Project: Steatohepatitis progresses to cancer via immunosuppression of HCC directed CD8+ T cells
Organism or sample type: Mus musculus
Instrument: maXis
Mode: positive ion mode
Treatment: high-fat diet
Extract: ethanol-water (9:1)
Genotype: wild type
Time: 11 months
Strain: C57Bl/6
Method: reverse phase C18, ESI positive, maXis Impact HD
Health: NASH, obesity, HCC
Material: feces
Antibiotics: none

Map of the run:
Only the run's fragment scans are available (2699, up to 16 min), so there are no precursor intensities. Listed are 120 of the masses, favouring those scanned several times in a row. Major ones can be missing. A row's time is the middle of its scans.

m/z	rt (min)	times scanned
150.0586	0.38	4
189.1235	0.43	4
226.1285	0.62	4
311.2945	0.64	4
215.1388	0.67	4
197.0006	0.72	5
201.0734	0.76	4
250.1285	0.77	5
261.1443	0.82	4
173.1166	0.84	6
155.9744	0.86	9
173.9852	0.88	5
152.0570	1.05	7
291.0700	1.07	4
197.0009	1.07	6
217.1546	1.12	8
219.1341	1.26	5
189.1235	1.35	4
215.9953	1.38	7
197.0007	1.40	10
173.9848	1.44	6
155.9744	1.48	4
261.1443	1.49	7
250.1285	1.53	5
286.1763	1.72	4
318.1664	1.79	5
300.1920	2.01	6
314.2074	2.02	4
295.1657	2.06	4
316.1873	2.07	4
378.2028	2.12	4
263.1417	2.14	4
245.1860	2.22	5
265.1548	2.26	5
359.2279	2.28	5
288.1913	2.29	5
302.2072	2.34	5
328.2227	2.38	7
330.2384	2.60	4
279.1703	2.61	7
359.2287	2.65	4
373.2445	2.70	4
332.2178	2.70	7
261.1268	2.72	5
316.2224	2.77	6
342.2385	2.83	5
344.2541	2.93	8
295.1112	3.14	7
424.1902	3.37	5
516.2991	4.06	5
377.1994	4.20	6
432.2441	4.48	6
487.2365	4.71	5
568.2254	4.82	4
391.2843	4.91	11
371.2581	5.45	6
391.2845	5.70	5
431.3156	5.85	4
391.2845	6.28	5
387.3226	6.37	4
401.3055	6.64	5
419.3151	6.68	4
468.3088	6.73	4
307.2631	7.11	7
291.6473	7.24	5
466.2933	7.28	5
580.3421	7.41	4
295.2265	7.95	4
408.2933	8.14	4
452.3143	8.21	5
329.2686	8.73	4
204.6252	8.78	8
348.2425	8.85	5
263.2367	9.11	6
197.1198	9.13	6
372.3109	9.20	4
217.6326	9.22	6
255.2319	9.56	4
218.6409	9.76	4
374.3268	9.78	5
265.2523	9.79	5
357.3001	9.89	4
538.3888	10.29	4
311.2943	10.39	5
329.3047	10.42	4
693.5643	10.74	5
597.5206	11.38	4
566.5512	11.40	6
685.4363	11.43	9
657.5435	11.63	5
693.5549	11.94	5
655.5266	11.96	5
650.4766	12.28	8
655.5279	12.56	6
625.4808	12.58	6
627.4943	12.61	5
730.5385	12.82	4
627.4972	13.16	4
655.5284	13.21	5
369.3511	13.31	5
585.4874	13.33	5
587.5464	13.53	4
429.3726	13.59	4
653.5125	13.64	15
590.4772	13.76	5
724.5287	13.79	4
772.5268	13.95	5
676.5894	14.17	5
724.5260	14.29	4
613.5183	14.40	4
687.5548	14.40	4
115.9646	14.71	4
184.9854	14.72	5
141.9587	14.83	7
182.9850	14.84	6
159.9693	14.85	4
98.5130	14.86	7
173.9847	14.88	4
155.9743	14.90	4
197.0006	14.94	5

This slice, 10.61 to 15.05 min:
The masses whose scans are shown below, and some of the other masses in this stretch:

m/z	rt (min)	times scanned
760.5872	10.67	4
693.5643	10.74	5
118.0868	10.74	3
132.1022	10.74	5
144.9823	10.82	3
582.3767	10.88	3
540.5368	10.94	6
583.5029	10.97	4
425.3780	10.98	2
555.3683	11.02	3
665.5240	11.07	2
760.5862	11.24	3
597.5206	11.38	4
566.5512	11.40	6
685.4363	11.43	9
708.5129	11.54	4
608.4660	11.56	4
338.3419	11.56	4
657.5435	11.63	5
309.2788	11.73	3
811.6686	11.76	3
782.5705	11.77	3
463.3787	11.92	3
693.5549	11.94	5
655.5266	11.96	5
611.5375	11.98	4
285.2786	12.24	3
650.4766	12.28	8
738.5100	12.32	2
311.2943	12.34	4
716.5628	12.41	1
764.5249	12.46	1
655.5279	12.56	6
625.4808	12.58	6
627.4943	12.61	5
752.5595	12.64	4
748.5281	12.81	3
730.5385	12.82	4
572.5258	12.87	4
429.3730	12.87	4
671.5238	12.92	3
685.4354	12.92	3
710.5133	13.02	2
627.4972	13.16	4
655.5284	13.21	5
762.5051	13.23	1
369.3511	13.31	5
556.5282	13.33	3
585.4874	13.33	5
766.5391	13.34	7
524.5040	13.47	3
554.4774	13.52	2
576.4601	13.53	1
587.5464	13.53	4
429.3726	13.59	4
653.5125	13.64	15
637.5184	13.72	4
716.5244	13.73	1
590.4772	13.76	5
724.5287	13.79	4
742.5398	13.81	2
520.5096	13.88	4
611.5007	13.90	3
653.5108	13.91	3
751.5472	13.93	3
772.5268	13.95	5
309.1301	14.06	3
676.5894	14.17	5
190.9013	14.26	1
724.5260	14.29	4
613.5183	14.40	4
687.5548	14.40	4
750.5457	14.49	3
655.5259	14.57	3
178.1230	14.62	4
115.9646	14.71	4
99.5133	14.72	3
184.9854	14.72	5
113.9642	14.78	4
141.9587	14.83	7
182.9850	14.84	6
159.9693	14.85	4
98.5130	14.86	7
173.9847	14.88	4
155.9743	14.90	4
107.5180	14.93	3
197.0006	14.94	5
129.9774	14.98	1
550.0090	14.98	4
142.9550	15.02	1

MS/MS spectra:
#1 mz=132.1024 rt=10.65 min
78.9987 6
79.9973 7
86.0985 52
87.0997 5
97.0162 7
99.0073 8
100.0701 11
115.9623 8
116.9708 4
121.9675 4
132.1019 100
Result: Tentative composition C6H14NO2+.

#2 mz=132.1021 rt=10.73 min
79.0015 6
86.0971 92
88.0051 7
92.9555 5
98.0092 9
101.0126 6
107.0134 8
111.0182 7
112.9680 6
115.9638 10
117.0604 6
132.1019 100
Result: [M+H]+ of C6H13NO2; a weak lead is Leucine, CC(C)CC(N)C(=O)O or something close to it.
Assigned peaks:
86.0971: C5H12N+ (loss of CH2O2)
132.1019: precursor

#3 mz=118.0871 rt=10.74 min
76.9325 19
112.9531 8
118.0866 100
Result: Tentative composition C5H12NO2+.

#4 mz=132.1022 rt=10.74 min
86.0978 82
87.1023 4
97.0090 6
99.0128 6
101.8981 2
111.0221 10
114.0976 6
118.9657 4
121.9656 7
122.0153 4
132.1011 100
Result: Composition C6H14NO2+; not identified further. This scan alone may not settle the call.

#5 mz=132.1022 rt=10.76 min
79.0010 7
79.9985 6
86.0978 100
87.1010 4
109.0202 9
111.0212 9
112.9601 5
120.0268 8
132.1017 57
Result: Composition C6H14NO2+; not identified further. This scan alone may not settle the call.

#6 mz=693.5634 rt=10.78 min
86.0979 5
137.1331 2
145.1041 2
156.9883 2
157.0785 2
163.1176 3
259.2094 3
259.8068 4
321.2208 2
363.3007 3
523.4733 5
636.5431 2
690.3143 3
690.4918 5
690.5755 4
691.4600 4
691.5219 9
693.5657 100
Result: By mass alone: 137.1331 C10H17+.

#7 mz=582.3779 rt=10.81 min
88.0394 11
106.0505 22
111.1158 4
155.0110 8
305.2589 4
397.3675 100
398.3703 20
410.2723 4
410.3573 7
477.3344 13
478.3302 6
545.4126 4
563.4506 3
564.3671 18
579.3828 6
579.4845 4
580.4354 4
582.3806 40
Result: Likely the lipid LPS 22:0 (C28H56NO9P, [M+H]+).
Assigned peaks:
88.0394: C3H6NO2+
106.0505: C3H8NO3+
155.0110: C3H8O5P+
397.3675: C25H49O3+
477.3344: C25H50O6P+
478.3302: C24H49NO6P+
564.3671: C28H55NO8P+ (loss of H2O)
582.3806: precursor

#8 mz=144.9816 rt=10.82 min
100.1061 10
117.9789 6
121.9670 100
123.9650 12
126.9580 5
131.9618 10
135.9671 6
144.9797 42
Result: Reads as inorganic or metal-containing ion.

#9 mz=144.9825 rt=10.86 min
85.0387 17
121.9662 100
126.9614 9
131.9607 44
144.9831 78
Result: Tentative composition C5H2N2NaS+. This scan alone may not settle the call. Much of the strong signal is not assigned to this ion.

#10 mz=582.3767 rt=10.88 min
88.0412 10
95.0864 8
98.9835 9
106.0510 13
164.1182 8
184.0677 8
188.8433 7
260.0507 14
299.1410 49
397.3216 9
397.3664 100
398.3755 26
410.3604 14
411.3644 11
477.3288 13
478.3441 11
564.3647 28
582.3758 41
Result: Tentative composition C28H57NO9P+.

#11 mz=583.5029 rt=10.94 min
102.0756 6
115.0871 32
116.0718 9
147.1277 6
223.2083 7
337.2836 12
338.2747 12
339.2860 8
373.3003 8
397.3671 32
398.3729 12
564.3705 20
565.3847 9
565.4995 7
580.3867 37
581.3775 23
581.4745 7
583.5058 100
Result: Tentative composition C34H67N2O5+. This scan alone may not settle the call.

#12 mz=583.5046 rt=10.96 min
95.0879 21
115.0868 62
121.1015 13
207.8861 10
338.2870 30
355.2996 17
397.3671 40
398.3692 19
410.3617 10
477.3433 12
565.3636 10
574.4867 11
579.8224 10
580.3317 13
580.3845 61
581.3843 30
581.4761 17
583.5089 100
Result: Tentative composition C34H67N2O5+.

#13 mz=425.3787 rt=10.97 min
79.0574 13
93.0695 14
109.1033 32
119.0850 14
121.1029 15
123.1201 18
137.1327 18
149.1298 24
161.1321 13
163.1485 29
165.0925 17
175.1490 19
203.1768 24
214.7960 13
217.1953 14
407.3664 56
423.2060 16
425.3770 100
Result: Composition C30H49O+; not identified further.

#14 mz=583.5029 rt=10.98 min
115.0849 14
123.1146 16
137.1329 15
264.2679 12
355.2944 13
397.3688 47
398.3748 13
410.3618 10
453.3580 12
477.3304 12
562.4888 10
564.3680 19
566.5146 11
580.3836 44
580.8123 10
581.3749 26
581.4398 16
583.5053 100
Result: Tentative composition C34H67N2O5+. This scan alone may not settle the call.

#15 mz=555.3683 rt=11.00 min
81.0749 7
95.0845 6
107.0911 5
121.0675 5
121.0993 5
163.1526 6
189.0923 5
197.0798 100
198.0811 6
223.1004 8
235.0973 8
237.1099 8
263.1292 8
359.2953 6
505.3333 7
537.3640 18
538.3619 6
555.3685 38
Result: Tentative composition C34H51O6+.

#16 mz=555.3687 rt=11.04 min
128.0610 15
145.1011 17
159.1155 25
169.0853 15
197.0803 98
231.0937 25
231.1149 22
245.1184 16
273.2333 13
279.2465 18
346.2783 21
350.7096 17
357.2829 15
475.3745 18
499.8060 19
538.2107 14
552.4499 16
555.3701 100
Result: Tentative composition C34H51O6+. This scan alone may not settle the call.

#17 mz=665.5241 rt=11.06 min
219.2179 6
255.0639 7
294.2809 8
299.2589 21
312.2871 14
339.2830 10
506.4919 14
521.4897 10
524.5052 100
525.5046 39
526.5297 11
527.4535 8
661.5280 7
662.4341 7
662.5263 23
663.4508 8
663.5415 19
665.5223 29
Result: Tentatively the lipid PE-Cer 33:0;O3 (C35H73N2O7P, [M+H]+). This scan alone may not settle the call.
Assigned peaks:
255.0639: C8H16O7P+
294.2809: C19H36NO+
299.2589: C18H35O3+
524.5052: C33H66NO3+
665.5223: precursor

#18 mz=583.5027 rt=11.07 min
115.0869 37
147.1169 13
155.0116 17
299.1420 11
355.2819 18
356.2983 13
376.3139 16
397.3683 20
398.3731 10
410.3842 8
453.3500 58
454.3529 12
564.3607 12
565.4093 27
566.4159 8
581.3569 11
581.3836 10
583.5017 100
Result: By mass alone: 147.1169 C11H15+, 115.0869 C5H11N2O+.

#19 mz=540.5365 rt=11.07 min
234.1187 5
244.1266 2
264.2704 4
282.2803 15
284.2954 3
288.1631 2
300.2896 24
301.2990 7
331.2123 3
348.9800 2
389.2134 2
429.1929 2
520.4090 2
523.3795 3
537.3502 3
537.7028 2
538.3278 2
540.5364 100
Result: Tentative composition C34H70NO3+.
Assigned peaks:
264.2704: C18H34N+
282.2803: C18H36NO+
284.2954: C18H38NO+
300.2896: C18H38NO2+
540.5364: precursor

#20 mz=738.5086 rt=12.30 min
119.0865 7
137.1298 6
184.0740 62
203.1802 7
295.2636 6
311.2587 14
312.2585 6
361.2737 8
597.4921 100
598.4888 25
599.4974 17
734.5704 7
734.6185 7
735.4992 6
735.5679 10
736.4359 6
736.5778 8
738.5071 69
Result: Composition C41H73NO8P+; not identified further. Likely class: Glycerophospholipids.
Assigned peaks:
119.0865: C9H11+
184.0740: C5H15NO4P+
203.1802: C15H23+
295.2636: C19H35O2+
311.2587: C19H35O3+
361.2737: C23H37O3+
597.4921: C39H65O4+
738.5071: precursor

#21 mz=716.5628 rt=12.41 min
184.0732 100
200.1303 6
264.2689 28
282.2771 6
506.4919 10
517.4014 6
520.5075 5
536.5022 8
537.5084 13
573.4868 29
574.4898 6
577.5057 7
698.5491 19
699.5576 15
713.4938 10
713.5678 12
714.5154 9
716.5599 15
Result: [M+H]+ of PC O-32:2, C40H78NO7P (rule-based lipid annotation).
Assigned peaks:
184.0732: C5H15NO4P+
264.2689: C18H34N+
506.4919: C33H64NO2+
517.4014: C29H58O5P+
520.5075: C34H66NO2+
573.4868: C37H65O4+
698.5491: C40H77NO6P+ (loss of H2O)
716.5599: precursor

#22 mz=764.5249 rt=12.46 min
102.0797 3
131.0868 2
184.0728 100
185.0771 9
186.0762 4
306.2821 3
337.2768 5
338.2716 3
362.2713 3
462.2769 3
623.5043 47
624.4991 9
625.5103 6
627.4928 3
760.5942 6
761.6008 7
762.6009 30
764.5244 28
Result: Composition C43H75NO8P+; not identified further. Likely class: Glycerophospholipids.
Assigned peaks:
623.5043: C41H67O4+
764.5244: precursor

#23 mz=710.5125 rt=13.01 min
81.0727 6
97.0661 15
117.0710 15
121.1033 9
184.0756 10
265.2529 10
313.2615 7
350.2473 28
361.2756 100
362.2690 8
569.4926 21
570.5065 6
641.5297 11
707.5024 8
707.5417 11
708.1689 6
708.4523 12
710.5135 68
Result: Composition C40H73NO7P+; not identified further. Likely class: Glycerophospholipids.
Assigned peaks:
117.0710: C9H9+
184.0756: C12H10NO+
265.2529: C18H33O+
361.2756: C23H37O3+
362.2690: C22H36NO3+
569.4926: C38H65O3+
710.5135: precursor

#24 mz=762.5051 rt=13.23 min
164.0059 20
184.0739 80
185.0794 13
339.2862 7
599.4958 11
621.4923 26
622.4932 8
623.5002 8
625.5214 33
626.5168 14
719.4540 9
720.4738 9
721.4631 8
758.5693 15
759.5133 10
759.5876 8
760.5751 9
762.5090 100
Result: Tentative composition C41H74NNaO8P+. Likely class: Glycerophospholipids.
Assigned peaks:
339.2862: C19H40NaO3+
621.4923: C37H68NO4P+•
626.5168: C40H68NO4+
719.4540: C38H67NNaO8P+•
720.4738: C39H70NaO8P+•
762.5090: precursor

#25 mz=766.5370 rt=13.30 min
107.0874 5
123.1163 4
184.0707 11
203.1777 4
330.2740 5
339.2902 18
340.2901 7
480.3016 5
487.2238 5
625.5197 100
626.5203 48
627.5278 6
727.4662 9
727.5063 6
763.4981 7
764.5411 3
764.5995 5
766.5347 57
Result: Level 4: C43H77NO8P+.
Assigned peaks:
339.2902: C21H39O3+
625.5197: C41H69O4+
766.5347: precursor

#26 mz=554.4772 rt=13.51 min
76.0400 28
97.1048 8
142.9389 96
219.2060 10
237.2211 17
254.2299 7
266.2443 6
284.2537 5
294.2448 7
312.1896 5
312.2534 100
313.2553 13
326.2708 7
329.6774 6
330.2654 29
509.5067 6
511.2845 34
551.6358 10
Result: [M+H]+ of C33H63NO5; a weak lead is CC(C)CCCCCCCCCCCC(=O)OC(CCCCCCCCCCC(C)C)CC(=O)NCC(=O)O or something close to it. Likely class: Carboxylic acids and derivatives.
Possible structures for C33H63NO5 [M+H]+ (probability):
0.10 CC(C)CCCCCCCCCCCC(=O)OC(CCCCCCCCCCC(C)C)CC(=O)NCC(=O)O
0.06 Topostin B-553, CCCCCCCCCCCCCC(CC(=O)NCC(=O)O)OC(=O)CCCCCCCCCCCC(C)C
0.84 other
Assigned peaks:
76.0400: C2H6NO2+
237.2211: C16H29O+
294.2448: C18H32NO2+
312.2534: C18H34NO3+
326.2708: C19H36NO3+
330.2654: C18H36NO4+

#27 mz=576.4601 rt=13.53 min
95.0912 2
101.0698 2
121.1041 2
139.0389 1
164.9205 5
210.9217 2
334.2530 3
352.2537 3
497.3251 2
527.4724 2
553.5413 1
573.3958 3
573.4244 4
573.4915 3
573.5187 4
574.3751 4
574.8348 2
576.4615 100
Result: Comes out with scan 26, and together they fit one molecule, C33H63NO5, as [M+H]+ there and [M+Na]+ here. So this ion is probably C33H63NNaO5+.

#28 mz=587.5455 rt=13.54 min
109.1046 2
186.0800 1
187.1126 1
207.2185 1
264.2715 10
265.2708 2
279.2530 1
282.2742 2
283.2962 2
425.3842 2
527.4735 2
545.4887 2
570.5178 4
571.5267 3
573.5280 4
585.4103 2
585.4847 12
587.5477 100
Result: Tentative composition C36H72N2NaO2+. Another ion of the same compound would help confirm this.

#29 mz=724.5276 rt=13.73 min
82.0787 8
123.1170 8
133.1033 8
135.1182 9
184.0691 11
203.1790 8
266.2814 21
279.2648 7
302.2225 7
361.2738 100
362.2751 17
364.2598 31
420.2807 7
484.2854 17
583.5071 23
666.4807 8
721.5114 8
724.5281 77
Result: Composition C41H75NO7P+; not identified further. Likely class: Glycerophospholipids.
Assigned peaks:
123.1170: C9H15+
135.1182: C10H15+
203.1790: C15H23+
361.2738: C23H37O3+
484.2854: C25H43NO6P+
583.5071: C39H67O3+
724.5281: precursor

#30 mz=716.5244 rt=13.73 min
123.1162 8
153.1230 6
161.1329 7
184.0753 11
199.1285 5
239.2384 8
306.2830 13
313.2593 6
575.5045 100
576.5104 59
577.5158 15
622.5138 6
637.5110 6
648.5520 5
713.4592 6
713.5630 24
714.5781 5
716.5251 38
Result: Composition C39H75NO8P+; not identified further.
Assigned peaks:
123.1162: C9H15+
161.1329: C12H17+
184.0753: C12H10NO+
239.2384: C16H31O+
575.5045: C37H67O4+
576.5104: C33H71NO4P+
716.5251: precursor

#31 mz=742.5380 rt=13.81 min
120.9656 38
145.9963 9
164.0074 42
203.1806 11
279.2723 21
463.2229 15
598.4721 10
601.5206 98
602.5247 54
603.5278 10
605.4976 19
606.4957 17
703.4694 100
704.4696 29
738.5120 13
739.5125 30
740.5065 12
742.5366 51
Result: [M+H]+ of PE 36:3, C41H76NO8P (rule-based lipid annotation).
Assigned peaks:
203.1806: C15H23+
601.5206: C39H69O4+
742.5366: precursor

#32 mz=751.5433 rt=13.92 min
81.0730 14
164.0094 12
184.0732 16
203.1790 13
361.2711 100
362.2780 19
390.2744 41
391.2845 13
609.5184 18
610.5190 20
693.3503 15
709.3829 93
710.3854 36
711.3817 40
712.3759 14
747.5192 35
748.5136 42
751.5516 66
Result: Tentative composition C43H77NO7P+. What was isolated is the M+1 isotope of that ion.

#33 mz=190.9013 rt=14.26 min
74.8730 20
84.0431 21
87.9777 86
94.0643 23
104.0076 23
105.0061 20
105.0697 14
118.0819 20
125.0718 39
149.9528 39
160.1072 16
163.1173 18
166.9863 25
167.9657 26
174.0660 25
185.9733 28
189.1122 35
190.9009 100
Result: Unassigned.

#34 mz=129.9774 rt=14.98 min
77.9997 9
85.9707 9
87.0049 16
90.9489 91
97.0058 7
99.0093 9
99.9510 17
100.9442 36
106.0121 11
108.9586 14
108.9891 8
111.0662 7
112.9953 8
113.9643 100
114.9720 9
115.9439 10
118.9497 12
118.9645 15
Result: Reads as inorganic or metal-containing ion.

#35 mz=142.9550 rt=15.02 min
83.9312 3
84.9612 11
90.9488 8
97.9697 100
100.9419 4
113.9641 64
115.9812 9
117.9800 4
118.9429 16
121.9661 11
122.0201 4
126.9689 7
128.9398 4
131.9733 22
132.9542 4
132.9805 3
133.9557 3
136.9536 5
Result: Reads as inorganic or metal-containing ion.

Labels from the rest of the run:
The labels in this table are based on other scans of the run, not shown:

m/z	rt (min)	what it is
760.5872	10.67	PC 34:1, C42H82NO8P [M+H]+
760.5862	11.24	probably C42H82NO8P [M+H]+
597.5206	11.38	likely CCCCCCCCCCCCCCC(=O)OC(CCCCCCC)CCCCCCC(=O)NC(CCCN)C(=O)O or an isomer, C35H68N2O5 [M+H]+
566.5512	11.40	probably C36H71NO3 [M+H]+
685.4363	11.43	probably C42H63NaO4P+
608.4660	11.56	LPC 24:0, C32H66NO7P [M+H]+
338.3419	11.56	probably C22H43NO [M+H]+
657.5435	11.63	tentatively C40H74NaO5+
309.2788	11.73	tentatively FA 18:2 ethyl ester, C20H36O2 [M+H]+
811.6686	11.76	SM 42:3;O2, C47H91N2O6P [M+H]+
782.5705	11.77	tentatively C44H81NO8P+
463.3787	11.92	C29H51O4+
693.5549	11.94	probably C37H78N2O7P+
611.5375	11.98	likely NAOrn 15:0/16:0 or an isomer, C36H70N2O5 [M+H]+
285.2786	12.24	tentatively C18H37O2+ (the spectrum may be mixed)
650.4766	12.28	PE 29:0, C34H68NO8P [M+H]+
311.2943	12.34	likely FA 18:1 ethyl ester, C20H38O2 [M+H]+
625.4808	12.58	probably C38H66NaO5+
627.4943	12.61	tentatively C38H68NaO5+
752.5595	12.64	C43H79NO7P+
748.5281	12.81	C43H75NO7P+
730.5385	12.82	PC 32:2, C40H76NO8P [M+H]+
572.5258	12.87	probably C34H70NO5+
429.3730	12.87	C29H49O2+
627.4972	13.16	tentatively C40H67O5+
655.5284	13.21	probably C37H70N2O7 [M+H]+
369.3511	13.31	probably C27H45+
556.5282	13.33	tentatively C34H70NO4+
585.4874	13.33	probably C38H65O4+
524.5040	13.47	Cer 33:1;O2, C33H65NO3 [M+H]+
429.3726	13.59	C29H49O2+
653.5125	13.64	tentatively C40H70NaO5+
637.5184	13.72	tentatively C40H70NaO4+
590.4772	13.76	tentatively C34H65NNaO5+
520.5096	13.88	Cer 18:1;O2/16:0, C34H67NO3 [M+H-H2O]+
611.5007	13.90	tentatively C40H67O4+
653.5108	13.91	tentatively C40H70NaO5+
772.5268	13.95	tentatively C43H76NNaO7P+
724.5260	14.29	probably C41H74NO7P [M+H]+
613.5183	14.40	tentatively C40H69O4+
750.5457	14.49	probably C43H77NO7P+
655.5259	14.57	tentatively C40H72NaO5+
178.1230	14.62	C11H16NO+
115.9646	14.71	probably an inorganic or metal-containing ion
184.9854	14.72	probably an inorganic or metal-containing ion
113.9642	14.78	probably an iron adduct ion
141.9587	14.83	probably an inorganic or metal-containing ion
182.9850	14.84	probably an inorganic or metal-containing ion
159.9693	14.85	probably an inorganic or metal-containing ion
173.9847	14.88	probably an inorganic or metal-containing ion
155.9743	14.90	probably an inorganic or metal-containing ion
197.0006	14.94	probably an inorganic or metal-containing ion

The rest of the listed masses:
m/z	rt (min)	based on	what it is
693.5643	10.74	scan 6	unknown
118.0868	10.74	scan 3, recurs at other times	tentatively C5H12NO2+ (perhaps background, or a peak's tail)
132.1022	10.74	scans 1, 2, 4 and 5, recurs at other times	tentatively Leucine or an isomer, C6H13NO2 [M+H]+ (perhaps background, or a peak's tail)
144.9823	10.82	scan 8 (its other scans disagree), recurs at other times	probably an inorganic or metal-containing ion (perhaps background, or a peak's tail)
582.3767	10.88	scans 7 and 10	likely LPS 22:0, C28H56NO9P [M+H]+
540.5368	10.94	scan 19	tentatively C34H70NO3+
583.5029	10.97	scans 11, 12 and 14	tentatively C34H67N2O5+
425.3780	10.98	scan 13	probably C30H49O+
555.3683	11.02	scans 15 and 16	tentatively C34H51O6+
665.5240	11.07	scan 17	tentatively PE-Cer 33:0;O3, C35H73N2O7P [M+H]+
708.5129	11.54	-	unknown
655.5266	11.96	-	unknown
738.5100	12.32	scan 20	C41H73NO8P+
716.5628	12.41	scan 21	PC O-32:2, C40H78NO7P [M+H]+
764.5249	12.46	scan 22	C43H75NO8P+
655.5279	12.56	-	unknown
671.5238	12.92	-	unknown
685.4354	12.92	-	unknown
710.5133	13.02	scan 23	C40H73NO7P+
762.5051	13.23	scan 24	tentatively C41H74NNaO8P+
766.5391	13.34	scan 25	C43H77NO8P+
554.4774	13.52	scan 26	tentatively CC(C)CCCCCCCCCCCC(=O)OC(CCCCCCCCCCC(C)C)CC(=O)NCC(=O)O or an isomer, C33H63NO5 [M+H]+
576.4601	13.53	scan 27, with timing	probably [M+Na]+ of the molecule that gives 554.4774 (C33H63NO5)
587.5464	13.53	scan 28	tentatively C36H72N2NaO2+
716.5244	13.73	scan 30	C39H75NO8P+
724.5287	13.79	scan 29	C41H75NO7P+
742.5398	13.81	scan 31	PE 36:3, C41H76NO8P [M+H]+
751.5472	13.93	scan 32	perhaps an isotope peak of C43H77NO7P+
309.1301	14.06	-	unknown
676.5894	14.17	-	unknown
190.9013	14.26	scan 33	unknown
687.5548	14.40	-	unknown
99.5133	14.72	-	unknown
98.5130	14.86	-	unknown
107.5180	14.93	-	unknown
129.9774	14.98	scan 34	probably an inorganic or metal-containing ion
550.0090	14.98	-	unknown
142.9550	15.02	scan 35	probably an inorganic or metal-containing ion

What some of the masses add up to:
- At 13.52 min, 2 masses probably come from one molecule, tentatively CC(C)CCCCCCCCCCCC(=O)OC(CCCCCCCCCCC(C)C)CC(=O)NCC(=O)O or an isomer (C33H63NO5): 554.4774 [M+H]+ and 576.4601 [M+Na]+.